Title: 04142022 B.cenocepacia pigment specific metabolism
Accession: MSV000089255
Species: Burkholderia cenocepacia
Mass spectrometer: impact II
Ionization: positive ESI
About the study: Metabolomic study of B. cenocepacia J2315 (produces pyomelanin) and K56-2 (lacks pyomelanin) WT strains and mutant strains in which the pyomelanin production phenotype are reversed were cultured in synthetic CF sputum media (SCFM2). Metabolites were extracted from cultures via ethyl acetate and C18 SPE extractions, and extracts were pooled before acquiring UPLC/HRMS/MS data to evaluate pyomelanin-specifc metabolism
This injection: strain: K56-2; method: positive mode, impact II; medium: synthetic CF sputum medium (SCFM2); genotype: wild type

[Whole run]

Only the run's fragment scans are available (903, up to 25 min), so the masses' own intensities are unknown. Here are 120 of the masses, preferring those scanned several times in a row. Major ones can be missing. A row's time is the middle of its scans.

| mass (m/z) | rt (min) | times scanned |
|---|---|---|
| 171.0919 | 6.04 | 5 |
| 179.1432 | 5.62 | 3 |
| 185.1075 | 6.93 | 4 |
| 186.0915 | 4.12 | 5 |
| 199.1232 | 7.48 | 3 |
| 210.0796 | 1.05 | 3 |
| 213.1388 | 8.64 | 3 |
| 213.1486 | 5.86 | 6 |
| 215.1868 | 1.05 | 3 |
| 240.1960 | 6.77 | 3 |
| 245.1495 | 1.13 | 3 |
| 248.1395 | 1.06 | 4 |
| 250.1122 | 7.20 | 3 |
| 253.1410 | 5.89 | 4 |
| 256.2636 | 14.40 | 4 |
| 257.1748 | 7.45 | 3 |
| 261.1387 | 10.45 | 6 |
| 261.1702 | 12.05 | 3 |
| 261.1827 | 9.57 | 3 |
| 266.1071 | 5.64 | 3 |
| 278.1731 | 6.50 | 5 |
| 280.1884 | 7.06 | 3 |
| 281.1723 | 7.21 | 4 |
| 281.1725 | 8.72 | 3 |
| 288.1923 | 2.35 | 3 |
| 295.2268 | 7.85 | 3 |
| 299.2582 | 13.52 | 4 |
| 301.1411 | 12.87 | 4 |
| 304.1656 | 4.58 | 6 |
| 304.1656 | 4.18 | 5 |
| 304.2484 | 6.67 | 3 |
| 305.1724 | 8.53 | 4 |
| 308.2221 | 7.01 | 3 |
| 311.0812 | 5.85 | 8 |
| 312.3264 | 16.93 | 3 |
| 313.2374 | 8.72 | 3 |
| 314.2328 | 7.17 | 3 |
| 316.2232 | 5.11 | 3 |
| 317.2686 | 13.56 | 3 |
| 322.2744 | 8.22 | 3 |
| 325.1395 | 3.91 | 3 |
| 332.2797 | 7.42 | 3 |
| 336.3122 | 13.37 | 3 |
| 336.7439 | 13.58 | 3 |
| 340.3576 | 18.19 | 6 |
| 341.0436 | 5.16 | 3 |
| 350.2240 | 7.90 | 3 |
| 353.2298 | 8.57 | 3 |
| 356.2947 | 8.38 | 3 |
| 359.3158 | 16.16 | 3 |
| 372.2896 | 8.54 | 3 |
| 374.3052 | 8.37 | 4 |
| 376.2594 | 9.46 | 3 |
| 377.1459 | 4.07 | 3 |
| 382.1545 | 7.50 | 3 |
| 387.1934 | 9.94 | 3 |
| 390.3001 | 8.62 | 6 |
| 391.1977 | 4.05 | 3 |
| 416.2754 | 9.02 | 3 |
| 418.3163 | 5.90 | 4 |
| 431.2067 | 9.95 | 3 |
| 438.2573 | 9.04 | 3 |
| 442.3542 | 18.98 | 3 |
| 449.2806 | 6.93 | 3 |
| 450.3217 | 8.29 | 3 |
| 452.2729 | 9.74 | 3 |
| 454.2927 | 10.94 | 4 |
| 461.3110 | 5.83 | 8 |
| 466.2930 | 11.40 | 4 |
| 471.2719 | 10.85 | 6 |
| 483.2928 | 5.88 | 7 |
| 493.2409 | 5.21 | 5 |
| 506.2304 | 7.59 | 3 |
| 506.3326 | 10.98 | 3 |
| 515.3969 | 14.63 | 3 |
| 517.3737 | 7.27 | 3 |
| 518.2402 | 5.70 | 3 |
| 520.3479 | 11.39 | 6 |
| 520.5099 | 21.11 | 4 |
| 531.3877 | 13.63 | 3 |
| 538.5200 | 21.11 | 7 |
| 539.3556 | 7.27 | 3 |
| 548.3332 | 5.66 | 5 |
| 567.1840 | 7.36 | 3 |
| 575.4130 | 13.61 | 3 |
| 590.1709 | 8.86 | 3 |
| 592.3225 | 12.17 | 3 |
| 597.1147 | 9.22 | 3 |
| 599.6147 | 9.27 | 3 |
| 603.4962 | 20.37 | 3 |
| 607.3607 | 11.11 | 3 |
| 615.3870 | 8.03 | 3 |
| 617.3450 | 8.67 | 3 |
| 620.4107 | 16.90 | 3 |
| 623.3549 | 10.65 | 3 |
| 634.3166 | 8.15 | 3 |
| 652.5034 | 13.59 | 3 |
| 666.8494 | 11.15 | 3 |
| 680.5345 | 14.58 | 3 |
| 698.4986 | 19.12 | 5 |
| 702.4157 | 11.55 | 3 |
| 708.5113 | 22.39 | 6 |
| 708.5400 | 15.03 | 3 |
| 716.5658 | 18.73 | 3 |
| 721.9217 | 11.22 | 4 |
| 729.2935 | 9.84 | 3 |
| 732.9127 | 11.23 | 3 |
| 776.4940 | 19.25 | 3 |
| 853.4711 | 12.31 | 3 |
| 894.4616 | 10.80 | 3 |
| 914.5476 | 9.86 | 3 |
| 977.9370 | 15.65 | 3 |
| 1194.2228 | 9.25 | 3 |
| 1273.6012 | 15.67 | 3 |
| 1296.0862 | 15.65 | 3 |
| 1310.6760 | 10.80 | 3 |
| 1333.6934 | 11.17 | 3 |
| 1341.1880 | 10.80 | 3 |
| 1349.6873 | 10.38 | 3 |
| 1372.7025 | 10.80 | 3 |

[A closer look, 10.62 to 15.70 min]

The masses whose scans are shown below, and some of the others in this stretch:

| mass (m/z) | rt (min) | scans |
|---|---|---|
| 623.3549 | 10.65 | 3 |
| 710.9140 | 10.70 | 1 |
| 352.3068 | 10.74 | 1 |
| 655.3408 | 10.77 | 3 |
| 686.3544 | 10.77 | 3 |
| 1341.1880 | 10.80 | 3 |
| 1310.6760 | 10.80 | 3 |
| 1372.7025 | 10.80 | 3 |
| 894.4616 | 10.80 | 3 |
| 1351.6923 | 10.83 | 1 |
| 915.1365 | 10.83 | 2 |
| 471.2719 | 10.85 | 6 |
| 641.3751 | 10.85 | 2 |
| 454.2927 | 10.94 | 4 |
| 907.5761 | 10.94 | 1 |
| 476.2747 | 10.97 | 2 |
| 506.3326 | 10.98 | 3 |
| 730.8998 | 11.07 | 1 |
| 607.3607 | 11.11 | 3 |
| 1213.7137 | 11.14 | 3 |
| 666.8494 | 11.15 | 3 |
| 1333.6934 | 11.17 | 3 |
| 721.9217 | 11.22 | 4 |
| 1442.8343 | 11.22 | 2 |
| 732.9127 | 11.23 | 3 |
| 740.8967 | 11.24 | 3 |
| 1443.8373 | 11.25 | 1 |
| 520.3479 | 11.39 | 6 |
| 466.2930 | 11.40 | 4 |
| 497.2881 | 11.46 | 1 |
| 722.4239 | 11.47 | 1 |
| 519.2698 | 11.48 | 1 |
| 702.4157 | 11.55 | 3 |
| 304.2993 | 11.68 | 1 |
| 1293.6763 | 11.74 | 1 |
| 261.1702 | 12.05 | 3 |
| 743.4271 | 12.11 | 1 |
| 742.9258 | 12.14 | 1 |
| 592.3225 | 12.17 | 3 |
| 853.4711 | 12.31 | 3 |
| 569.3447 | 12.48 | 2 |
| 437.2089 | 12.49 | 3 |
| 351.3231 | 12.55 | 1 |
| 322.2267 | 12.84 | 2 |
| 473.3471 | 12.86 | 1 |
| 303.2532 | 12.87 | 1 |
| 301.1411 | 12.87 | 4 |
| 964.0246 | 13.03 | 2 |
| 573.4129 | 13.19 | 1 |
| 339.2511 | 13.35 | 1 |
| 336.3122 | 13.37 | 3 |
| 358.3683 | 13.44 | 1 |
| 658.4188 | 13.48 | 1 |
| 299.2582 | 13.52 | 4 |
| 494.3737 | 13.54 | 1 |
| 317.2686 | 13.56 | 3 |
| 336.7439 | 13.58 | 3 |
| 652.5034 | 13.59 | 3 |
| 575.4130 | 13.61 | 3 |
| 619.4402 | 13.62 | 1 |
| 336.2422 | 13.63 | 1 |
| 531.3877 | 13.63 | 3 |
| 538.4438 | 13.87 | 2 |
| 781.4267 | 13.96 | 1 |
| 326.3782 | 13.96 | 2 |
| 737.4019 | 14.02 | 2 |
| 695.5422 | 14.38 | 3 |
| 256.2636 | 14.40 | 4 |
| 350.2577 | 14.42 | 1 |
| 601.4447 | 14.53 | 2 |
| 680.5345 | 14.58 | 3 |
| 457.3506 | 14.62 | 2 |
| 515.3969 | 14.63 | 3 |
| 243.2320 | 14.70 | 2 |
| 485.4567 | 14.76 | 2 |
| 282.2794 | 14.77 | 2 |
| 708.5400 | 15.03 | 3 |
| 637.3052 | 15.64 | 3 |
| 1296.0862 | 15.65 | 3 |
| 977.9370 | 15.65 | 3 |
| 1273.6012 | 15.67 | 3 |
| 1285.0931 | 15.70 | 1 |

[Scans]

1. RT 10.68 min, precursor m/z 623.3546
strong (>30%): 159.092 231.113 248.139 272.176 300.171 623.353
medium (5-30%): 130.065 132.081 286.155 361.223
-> Small ions: 159.092 C10H11N2+, 132.081 C9H10N+, 130.065 C9H8N+. Often a marker: 159.092 (tryptophan immonium), 130.065 (indole methylene); isomers are possible.

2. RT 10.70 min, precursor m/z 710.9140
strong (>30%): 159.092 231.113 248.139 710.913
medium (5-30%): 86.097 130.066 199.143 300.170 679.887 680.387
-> Small ions: 159.092 C10H11N2+, 130.066 C9H8N+. Often a marker: 159.092 (tryptophan immonium); isomers are possible.

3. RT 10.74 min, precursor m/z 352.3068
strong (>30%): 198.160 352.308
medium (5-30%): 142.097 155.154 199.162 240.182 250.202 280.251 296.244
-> Tentatively 4,6-bis(dibutylamino)-1H-1,3,5-triazin-2-one, CCCCN(CCCC)c1nc(N(CCCC)CCCC)[nH]c(=O)n1 (C19H37N5O, [M+H]+). Estimated probability 0.55.
Peak formulas, by exact mass: 352.308 = C19H38N5O+ (precursor) | 296.244 = C15H30N5O+ loss of C4H8 | 250.202 = C13H24N5+ loss of C6H14O | 240.182 = C11H22N5O+ loss of C8H16 | 198.160 = C10H20N3O+ loss of C9H18N2 | 155.154 = C9H19N2+ loss of C10H19N3O | 142.097 = C6H12N3O+
Structure candidates for C19H37N5O [M+H]+, most likely first: 55% 4,6-bis(dibutylamino)-1H-1,3,5-triazin-2-one, CCCCN(CCCC)c1nc(N(CCCC)CCCC)[nH]c(=O)n1 | 45% something else

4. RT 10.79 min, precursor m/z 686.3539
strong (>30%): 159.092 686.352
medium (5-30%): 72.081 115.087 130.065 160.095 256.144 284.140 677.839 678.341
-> Small ions: 159.092 C10H11N2+, 130.065 C9H8N+, 115.087 C5H11N2O+, 72.081 C4H10N+. Often a marker: 159.092 (tryptophan immonium), 130.065 (indole methylene); isomers are possible.

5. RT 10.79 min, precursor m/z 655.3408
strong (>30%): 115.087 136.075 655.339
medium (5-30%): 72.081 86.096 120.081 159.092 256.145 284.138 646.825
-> Small ions: 159.092 C10H11N2+, 136.075 C8H10NO+, 120.081 C8H10N+, 115.087 C5H11N2O+, 86.096 C5H12N+, 72.081 C4H10N+. Often a marker: 159.092 (tryptophan immonium), 136.075 (tyrosine immonium), 120.081 (phenylalanine immonium); isomers are possible.

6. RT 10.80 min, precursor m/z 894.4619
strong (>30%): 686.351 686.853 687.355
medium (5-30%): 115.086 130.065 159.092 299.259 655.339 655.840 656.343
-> Small ions: 159.092 C10H11N2+, 130.065 C9H8N+, 115.086 C5H11N2O+. Often a marker: 159.092 (tryptophan immonium), 130.065 (indole methylene); isomers are possible.

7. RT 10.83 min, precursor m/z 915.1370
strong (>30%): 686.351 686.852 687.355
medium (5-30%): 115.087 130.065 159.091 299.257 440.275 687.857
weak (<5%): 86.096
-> Small ions: 159.091 C10H11N2+, 130.065 C9H8N+, 115.087 C5H11N2O+. Often a marker: 159.091 (tryptophan immonium), 130.065 (indole methylene); isomers are possible.

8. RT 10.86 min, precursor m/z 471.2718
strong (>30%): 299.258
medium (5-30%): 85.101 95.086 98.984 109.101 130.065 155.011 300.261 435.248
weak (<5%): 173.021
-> Lipid LPG 15:0 (C21H43O9P, [M+H]+); chains and positions are not fixed. Estimated probability 0.95.
Peak formulas, by exact mass: 299.258 = C18H35O3+ loss of C3H9O6P | 173.021 = C3H10O6P+ | 155.011 = C3H8O5P+ | 109.101 = C8H13+ | 98.984 = H4O4P+ | 95.086 = C7H11+ | 85.101 = C6H13+

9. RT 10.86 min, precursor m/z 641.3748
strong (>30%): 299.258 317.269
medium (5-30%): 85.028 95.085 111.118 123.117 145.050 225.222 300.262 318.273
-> Best ion formula, uncertain: C30H57O14+.
Peak formulas, by exact mass: 317.269 = C18H37O4+ | 299.258 = C18H35O3+ | 225.222 = C15H29O+ | 145.050 = C6H9O4+ | 123.117 = C9H15+ | 111.118 = C8H15+ | 95.085 = C7H11+ | 85.028 = C4H5O2+

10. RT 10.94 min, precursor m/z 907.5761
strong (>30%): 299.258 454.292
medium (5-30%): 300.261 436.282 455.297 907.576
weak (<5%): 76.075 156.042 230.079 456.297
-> Composition C42H89N2O14P2+; not identified further. Estimated probability 0.90. Likely class: Glycerophospholipids.
Peak formulas, by exact mass: 907.576 = C42H89N2O14P2+ (precursor) | 454.292 = C21H45NO7P+ | 436.282 = C21H43NO6P+ | 299.258 = C18H35O3+

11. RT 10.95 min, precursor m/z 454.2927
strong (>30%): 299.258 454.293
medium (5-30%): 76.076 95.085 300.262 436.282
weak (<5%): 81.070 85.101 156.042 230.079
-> Likely formula C21H44NO7P ([M+H]+, ion C21H45NO7P+). Estimated probability 0.98. Likely class: Glycerophospholipids.
Peak formulas, by exact mass: 454.293 = C21H45NO7P+ (precursor) | 436.282 = C21H43NO6P+ loss of H2O | 299.258 = C18H35O3+ loss of C3H10NO4P | 230.079 = C6H17NO6P+ | 95.085 = C7H11+ | 85.101 = C6H13+ | 76.076 = C3H10NO+
Structure candidates for C21H44NO7P [M+H]+, most likely first: 33% CCC(C)CCCCCCCCCCC(=O)OCC(O)COP(=O)(O)OCCNC | 13% CCCCCCCCCCCCCCC(=O)OCC(O)COP(=O)(O)OCCNC (in silico) | 54% something else

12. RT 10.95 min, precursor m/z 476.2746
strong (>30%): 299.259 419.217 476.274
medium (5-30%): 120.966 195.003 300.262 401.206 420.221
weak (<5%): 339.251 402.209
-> Appears at about the same time as scan 11, and the two masses fit one molecule, C21H44NO7P, as [M+H]+ there and [M+Na]+ here. That would make the ion C21H44NNaO7P+.
Peak formulas, by exact mass: 476.274 = C21H44NNaO7P+ (precursor) | 419.217 = C18H37NaO7P+ loss of C3H7N | 401.206 = C18H35NaO6P+ loss of C3H9NO | 339.251 = C18H36NaO4+ loss of C3H8NO3P | 299.259 = C18H35O3+ loss of C3H9NNaO4P | 195.003 = C3H9NaO6P+
Structure candidates for C21H44NO7P [M+Na]+, most likely first: 30% CCC(C)CCCCCCCCCCC(=O)OCC(O)COP(=O)(O)OCCNC | 14% CCCCCCCCCCCCCCC(=O)OCC(O)COP(=O)(O)OCCNC (in silico) | 56% something else

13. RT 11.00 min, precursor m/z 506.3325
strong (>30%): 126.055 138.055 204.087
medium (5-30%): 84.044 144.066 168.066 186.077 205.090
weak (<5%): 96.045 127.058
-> Small ions: 168.066 C8H10NO3+, 144.066 C6H10NO3+, 138.055 C7H8NO2+, 126.055 C6H8NO2+, 84.044 C4H6NO+. Often a marker: 84.044 (glutamate or glutamine fragment); isomers are possible.

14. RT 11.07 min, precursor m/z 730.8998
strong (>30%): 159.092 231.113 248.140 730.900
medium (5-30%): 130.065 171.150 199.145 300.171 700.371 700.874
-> Small ions: 159.092 C10H11N2+, 130.065 C9H8N+. Often a marker: 159.092 (tryptophan immonium), 130.065 (indole methylene); isomers are possible.

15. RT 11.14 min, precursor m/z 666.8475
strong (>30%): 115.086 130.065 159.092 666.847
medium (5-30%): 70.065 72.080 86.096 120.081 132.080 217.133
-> Small ions: 159.092 C10H11N2+, 130.065 C9H8N+, 120.081 C8H10N+, 115.086 C5H11N2O+, 86.096 C5H12N+, 72.080 C4H10N+. Often a marker: 159.092 (tryptophan immonium), 130.065 (indole methylene), 120.081 (phenylalanine immonium); isomers are possible.

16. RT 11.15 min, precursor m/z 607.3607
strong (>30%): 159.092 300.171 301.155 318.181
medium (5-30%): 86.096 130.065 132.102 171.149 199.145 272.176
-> Small ions: 171.149 C9H19N2O+, 159.092 C10H11N2+, 132.102 C6H14NO2+, 130.065 C9H8N+, 86.096 C5H12N+. Often a marker: 159.092 (tryptophan immonium), 130.065 (indole methylene), 86.096 (leucine or isoleucine immonium); isomers are possible.

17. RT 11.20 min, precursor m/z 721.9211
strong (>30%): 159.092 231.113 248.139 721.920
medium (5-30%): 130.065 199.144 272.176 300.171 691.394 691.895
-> Small ions: 159.092 C10H11N2+, 130.065 C9H8N+. Often a marker: 159.092 (tryptophan immonium); isomers are possible.

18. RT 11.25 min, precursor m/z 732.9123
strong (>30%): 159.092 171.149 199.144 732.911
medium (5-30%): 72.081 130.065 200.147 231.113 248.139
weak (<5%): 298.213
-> Small ions: 171.149 C9H19N2O+, 159.092 C10H11N2+, 130.065 C9H8N+, 72.081 C4H10N+. Often a marker: 159.092 (tryptophan immonium); isomers are possible.

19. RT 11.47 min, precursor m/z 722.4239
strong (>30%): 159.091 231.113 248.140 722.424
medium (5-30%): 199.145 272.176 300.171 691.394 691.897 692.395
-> Small ions: 159.091 C10H11N2+. Often a marker: 159.091 (tryptophan immonium); isomers are possible.

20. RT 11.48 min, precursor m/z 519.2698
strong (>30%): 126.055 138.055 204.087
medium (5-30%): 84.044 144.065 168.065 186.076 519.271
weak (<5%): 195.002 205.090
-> Composition C23H45NaO9P+; not identified further. Another ion of the same compound would help confirm this. Some main peaks are unassigned, so the spectrum may be mixed.

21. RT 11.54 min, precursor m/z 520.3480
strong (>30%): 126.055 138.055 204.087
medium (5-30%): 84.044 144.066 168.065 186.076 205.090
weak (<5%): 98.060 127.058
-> Small ions: 168.065 C8H10NO3+, 144.066 C6H10NO3+, 138.055 C7H8NO2+, 126.055 C6H8NO2+, 84.044 C4H6NO+. Often a marker: 84.044 (glutamate or glutamine fragment); isomers are possible.

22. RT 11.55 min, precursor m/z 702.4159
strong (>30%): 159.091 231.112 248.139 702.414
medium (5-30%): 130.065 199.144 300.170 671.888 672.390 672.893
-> Small ions: 159.091 C10H11N2+, 130.065 C9H8N+. Often a marker: 159.091 (tryptophan immonium); isomers are possible. Formula candidates: C39H53FN7O4+, score 0.09.

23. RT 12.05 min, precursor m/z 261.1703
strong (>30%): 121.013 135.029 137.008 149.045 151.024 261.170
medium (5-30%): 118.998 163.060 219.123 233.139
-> Mass differences fit C2H4 to 233.139, C3H6 to 219.123. Small ions: 163.060 C6H11O5+, 149.045 C5H9O5+. Often a marker: 163.060 (hexose oxonium); isomers are possible.

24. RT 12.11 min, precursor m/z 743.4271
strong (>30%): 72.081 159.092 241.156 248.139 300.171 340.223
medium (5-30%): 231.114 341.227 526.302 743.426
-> Small ions: 159.092 C10H11N2+, 72.081 C4H10N+. Often a marker: 159.092 (tryptophan immonium); isomers are possible.

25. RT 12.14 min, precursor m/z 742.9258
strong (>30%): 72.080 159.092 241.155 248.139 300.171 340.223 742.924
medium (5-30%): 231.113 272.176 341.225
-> Small ions: 159.092 C10H11N2+, 72.080 C4H10N+. Often a marker: 159.092 (tryptophan immonium); isomers are possible.

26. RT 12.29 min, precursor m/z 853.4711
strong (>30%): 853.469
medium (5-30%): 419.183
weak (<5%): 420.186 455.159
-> Best ion formula, uncertain: C46H70NaO13+. Another ion of the same compound would help confirm this. Estimated probability 0.79.
Peak formulas, by exact mass: 853.469 = C46H70NaO13+ (precursor) | 419.183 = C24H28NaO5+

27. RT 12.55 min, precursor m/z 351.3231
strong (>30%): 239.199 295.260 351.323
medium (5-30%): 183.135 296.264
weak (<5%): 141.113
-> Likely formula C19H38N6 ([M+H]+, ion C19H39N6+). Estimated probability 0.96.
Peak formulas, by exact mass: 351.323 = C19H39N6+ (precursor) | 295.260 = C15H31N6+ loss of C4H8 | 239.199 = C11H23N6+ loss of C8H16 | 183.135 = C7H15N6+ loss of C12H24 | 141.113 = C6H13N4+
Structure candidates for C19H38N6 [M+H]+, most likely first: 10% CC(C)(C)Nc1nc(NC(C)(C)C)nc(N(C(C)(C)C)C(C)(C)C)n1 (in silico) | 8% 2-N,2-N,4-N,6-N-tetrabutyl-1,3,5-triazine-2,4,6-triamine, CCCCNc1nc(NCCCC)nc(N(CCCC)CCCC)n1 | 6% CCCCN(CCCC)c1nc(NC(C)(C)C)nc(NC(C)(C)C)n1 (in silico) | 6% 4-N,6-N-dibutyl-2-N-octyl-1,3,5-triazine-2,4,6-triamine, CCCCCCCCNc1nc(NCCCC)nc(NCCCC)n1 | 5% 2-N,2-N,4-N,4-N-tetrabutyl-1,3,5-triazine-2,4,6-triamine, CCCCN(CCCC)c1nc(N)nc(N(CCCC)CCCC)n1 | 65% something else

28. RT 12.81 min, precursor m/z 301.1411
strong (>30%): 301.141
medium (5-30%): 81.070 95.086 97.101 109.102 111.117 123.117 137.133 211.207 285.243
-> Best ion formula, uncertain: C16H22NaO4+. Estimated probability 0.84.
Peak formulas, by exact mass: 301.141 = C16H22NaO4+ (precursor) | 137.133 = C10H17+ loss of C6H5NaO4 | 123.117 = C9H15+ loss of C7H7NaO4 | 111.117 = C8H15+ loss of C8H7NaO4 | 109.102 = C8H13+ loss of C8H9NaO4 | 97.101 = C7H13+ | 95.086 = C7H11+ | 81.070 = C6H9+
Structure candidates for C16H22O4 [M+Na]+, most likely first: 17% Dibutyl phthalate, CCCCOC(=O)c1ccccc1C(=O)OCCCC | 83% something else

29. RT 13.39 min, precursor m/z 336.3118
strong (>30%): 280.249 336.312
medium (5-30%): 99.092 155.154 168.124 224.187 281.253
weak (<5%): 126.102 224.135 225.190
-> Tentatively 2-N,2-N,4-N,4-N-tetrabutyl-1,3,5-triazine-2,4-diamine, CCCCN(CCCC)c1ncnc(N(CCCC)CCCC)n1 (C19H37N5, [M+H]+). Estimated probability 0.60.
Peak formulas, by exact mass: 336.312 = C19H38N5+ (precursor) | 280.249 = C15H30N5+ loss of C4H8 | 224.187 = C11H22N5+ loss of C8H16 | 168.124 = C7H14N5+ loss of C12H24 | 155.154 = C9H19N2+ loss of C10H19N3 | 126.102 = C6H12N3+ | 99.092 = C5H11N2+
Structure candidates for C19H37N5 [M+H]+, most likely first: 60% 2-N,2-N,4-N,4-N-tetrabutyl-1,3,5-triazine-2,4-diamine, CCCCN(CCCC)c1ncnc(N(CCCC)CCCC)n1 | 3% CC(C)CN(CC(C)C)c1ncnc(N(CC(C)C)CC(C)C)n1 (in silico) | 37% something else

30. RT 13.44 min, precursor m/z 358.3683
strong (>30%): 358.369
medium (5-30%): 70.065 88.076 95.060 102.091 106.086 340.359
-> Composition C22H48NO2+; not identified further. Estimated probability 1.00.

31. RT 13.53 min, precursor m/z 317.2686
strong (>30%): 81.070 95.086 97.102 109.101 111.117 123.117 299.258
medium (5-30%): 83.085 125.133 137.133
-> Lipid MG 15:0 (C18H36O4, [M+H]+); chains and positions are not fixed. Estimated probability 0.96.
Peak formulas, by exact mass: 299.258 = C18H35O3+ loss of H2O | 137.133 = C10H17+ | 125.133 = C9H17+ loss of C9H20O4 | 123.117 = C9H15+ | 111.117 = C8H15+ | 109.101 = C8H13+ | 97.102 = C7H13+ | 95.086 = C7H11+ | 83.085 = C6H11+ | 81.070 = C6H9+

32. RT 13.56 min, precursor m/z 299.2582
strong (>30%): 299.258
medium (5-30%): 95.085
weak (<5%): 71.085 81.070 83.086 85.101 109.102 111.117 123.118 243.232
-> Elutes with scan 31, and together they fit one molecule, C18H36O4, as [M+H]+ there and [M+H-H2O]+ here. So this ion is probably C18H35O3+.
Peak formulas, by exact mass: 299.258 = C18H35O3+ (precursor) | 243.232 = C15H31O2+ loss of C3H4O | 123.118 = C9H15+ loss of C9H20O3 | 111.117 = C8H15+ loss of C10H20O3 | 109.102 = C8H13+ loss of C10H22O3 | 95.085 = C7H11+ | 85.101 = C6H13+ | 83.086 = C6H11+ | 81.070 = C6H9+ | 71.085 = C5H11+

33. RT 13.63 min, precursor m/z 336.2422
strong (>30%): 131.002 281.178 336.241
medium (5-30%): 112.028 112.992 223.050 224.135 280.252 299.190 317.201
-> No confident match or formula.

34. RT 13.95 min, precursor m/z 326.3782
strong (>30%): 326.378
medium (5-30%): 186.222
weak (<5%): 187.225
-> [M]+ of C22H48N: Didecyl-dimethylammonium, CCCCCCCCCC[N+](C)(C)CCCCCCCCCC, or an isomer much like it. Estimated probability 0.96. Likely class: Organonitrogen compounds.
Peak formulas, by exact mass: 326.378 = C22H48N+ (precursor) | 186.222 = C12H28N+ loss of C10H20

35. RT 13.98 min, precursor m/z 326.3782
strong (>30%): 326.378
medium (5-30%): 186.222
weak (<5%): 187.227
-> Likely Didecyl-dimethylammonium, CCCCCCCCCC[N+](C)(C)CCCCCCCCCC or a close isomer (C22H48N, [M]+). Estimated probability 0.89. Likely class: Organonitrogen compounds. This scan alone may not settle the call.
Peak formulas, by exact mass: 326.378 = C22H48N+ (precursor) | 186.222 = C12H28N+ loss of C10H20

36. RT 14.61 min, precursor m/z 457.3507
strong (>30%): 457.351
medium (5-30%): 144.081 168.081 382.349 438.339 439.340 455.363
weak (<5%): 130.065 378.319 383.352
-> Small ions: 144.081 C10H10N+, 130.065 C9H8N+. Often a marker: 130.065 (indole methylene); isomers are possible.

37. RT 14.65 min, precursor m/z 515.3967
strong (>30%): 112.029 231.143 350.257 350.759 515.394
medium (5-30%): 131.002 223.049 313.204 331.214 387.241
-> No confident match or formula.

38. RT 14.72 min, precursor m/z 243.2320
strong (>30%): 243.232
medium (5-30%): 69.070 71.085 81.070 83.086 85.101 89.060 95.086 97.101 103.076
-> A weak lead: FA 15:0, C15H30O2, [M+H]+. Estimated probability 0.64.
Peak formulas, by exact mass: 243.232 = C15H31O2+ (precursor) | 103.076 = C5H11O2+ loss of C10H20 | 97.101 = C7H13+ loss of C8H18O2 | 95.086 = C7H11+ | 85.101 = C6H13+ loss of C9H18O2 | 83.086 = C6H11+ loss of C9H20O2 | 81.070 = C6H9+ | 71.085 = C5H11+ loss of C10H20O2 | 69.070 = C5H9+ loss of C10H22O2

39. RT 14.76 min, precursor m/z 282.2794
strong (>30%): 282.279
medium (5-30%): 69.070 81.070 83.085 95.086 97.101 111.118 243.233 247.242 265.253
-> Likely formula C18H35NO ([M+H]+, ion C18H36NO+). Estimated probability 0.77. Likely class: Fatty Acyls.
Peak formulas, by exact mass: 282.279 = C18H36NO+ (precursor) | 265.253 = C18H33O+ loss of NH3 | 247.242 = C18H31+ loss of H2O + NH3 | 111.118 = C8H15+ loss of C10H21NO | 97.101 = C7H13+ loss of C11H23NO | 95.086 = C7H11+ loss of C11H25NO | 83.085 = C6H11+ loss of C12H25NO | 81.070 = C6H9+ | 69.070 = C5H9+

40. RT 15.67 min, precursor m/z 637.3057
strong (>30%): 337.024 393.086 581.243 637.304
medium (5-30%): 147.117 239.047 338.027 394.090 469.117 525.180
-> Best ion formula, uncertain: C33H51O8P2+. Estimated probability 0.58.
Peak formulas, by exact mass: 637.304 = C33H51O8P2+ (precursor) | 581.243 = C29H43O8P2+ loss of C4H8 | 525.180 = C25H35O8P2+ loss of C8H16 | 469.117 = C21H27O8P2+ loss of C12H24 | 393.086 = C15H23O8P2+ | 337.024 = C11H15O8P2+ | 239.047 = C11H12O4P+ | 147.117 = C11H15+
Structure candidates for C33H50O8P2 [M+H]+, most likely first: 47% CC(C)(C)c1ccc(OP2(=O)OCC3(CO2)COP(=O)(Oc2ccc(C(C)(C)C)cc2C(C)(C)C)OC3)c(C(C)(C)C)c1 | 53% something else

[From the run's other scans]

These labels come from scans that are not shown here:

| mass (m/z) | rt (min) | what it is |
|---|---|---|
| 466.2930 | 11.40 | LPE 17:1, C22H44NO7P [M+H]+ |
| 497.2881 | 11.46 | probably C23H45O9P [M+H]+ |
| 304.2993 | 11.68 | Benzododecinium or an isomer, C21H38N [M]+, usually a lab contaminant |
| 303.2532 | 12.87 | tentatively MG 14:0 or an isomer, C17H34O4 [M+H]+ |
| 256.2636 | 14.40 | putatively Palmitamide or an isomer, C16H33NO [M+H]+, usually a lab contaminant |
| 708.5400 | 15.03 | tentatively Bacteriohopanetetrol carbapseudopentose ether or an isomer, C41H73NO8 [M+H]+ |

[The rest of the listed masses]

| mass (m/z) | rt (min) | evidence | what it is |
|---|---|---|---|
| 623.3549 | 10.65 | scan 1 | unassigned |
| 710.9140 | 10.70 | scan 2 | unassigned |
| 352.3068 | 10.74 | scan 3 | tentatively 4,6-bis(dibutylamino)-1H-1,3,5-triazin-2-one, C19H37N5O [M+H]+ |
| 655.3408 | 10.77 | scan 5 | unassigned |
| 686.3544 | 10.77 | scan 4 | unassigned |
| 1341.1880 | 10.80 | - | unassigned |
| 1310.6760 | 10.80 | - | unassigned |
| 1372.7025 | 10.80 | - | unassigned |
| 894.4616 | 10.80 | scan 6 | unassigned |
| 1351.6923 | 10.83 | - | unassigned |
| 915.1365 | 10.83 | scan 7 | unassigned |
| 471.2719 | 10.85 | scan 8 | LPG 15:0, C21H43O9P [M+H]+ |
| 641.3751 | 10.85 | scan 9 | tentatively C30H57O14+ |
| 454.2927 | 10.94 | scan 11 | probably C21H44NO7P [M+H]+ |
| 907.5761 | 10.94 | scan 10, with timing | probably [2M+H]+ of the molecule that gives 454.2927 (C21H44NO7P) |
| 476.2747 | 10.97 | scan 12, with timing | probably [M+Na]+ of the molecule that gives 454.2927 (C21H44NO7P) |
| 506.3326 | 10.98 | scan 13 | unassigned |
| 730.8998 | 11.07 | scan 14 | unassigned |
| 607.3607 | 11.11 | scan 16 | unassigned |
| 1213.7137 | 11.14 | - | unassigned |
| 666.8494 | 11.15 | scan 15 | unassigned |
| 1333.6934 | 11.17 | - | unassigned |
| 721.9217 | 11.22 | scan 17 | unassigned |
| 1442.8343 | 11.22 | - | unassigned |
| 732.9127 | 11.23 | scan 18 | unassigned |
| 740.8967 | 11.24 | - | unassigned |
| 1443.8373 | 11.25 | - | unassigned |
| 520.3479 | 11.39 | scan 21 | unassigned |
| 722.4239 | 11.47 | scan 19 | unassigned |
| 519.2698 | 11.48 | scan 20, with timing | probably [M+Na]+ of the molecule that gives 497.2881 (C23H45O9P) |
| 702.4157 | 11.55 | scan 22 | unassigned |
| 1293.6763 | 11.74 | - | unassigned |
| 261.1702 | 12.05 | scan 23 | unassigned |
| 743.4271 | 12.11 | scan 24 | unassigned |
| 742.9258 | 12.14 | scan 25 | unassigned |
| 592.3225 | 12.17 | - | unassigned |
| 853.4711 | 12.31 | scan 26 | tentatively C46H70NaO13+ |
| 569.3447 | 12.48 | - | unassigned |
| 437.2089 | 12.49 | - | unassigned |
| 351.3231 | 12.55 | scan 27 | probably C19H38N6 [M+H]+ |
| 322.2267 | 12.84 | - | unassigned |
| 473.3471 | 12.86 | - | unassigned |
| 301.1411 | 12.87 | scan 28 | tentatively C16H22NaO4+ |
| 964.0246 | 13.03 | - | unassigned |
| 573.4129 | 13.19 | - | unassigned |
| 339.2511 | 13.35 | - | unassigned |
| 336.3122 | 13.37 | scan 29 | tentatively 2-N,2-N,4-N,4-N-tetrabutyl-1,3,5-triazine-2,4-diamine, C19H37N5 [M+H]+, usually a lab contaminant |
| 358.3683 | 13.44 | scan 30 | C22H48NO2+ |
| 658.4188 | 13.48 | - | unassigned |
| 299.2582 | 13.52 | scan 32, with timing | probably [M+H-H2O]+ of the molecule that gives 317.2686 (MG 15:0) |
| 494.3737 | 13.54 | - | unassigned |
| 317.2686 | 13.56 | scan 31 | MG 15:0, C18H36O4 [M+H]+ |
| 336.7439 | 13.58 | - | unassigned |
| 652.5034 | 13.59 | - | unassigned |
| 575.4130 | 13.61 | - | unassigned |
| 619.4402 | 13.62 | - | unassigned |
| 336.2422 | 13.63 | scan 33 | unassigned |
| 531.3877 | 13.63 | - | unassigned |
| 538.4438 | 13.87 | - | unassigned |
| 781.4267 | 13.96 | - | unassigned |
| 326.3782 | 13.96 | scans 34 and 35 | Didecyl-dimethylammonium or an isomer, C22H48N [M]+, usually a lab contaminant |
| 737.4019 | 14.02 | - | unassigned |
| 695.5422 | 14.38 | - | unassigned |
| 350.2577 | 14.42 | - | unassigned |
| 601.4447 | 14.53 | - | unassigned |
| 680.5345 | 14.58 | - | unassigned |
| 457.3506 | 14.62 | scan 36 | unassigned |
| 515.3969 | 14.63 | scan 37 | unassigned |
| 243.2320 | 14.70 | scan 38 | tentatively FA 15:0, C15H30O2 [M+H]+ |
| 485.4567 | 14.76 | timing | probably [2M+H]+ of the molecule that gives 243.2320 (tentatively FA 15:0) |
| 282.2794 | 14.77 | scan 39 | probably C18H35NO [M+H]+ |
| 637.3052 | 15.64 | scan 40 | tentatively C33H51O8P2+ |
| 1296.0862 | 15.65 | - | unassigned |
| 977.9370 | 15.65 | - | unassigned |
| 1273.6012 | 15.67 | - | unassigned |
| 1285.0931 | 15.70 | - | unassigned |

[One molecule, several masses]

- At 10.94 min, 3 masses probably come from one molecule, C21H44NO7P: 454.2927 [M+H]+, 476.2747 [M+Na]+ and 907.5761 [2M+H]+.
- At 11.46 min, 2 masses probably come from one molecule, C23H45O9P: 497.2881 [M+H]+ and 519.2698 [M+Na]+.
- At 13.56 min, 2 masses probably come from one molecule, MG 15:0 (C18H36O4): 317.2686 [M+H]+ and 299.2582 [M+H-H2O]+.
- At 14.70 min, 2 masses probably come from one molecule, tentatively FA 15:0 (C15H30O2): 243.2320 [M+H]+ and 485.4567 [2M+H]+.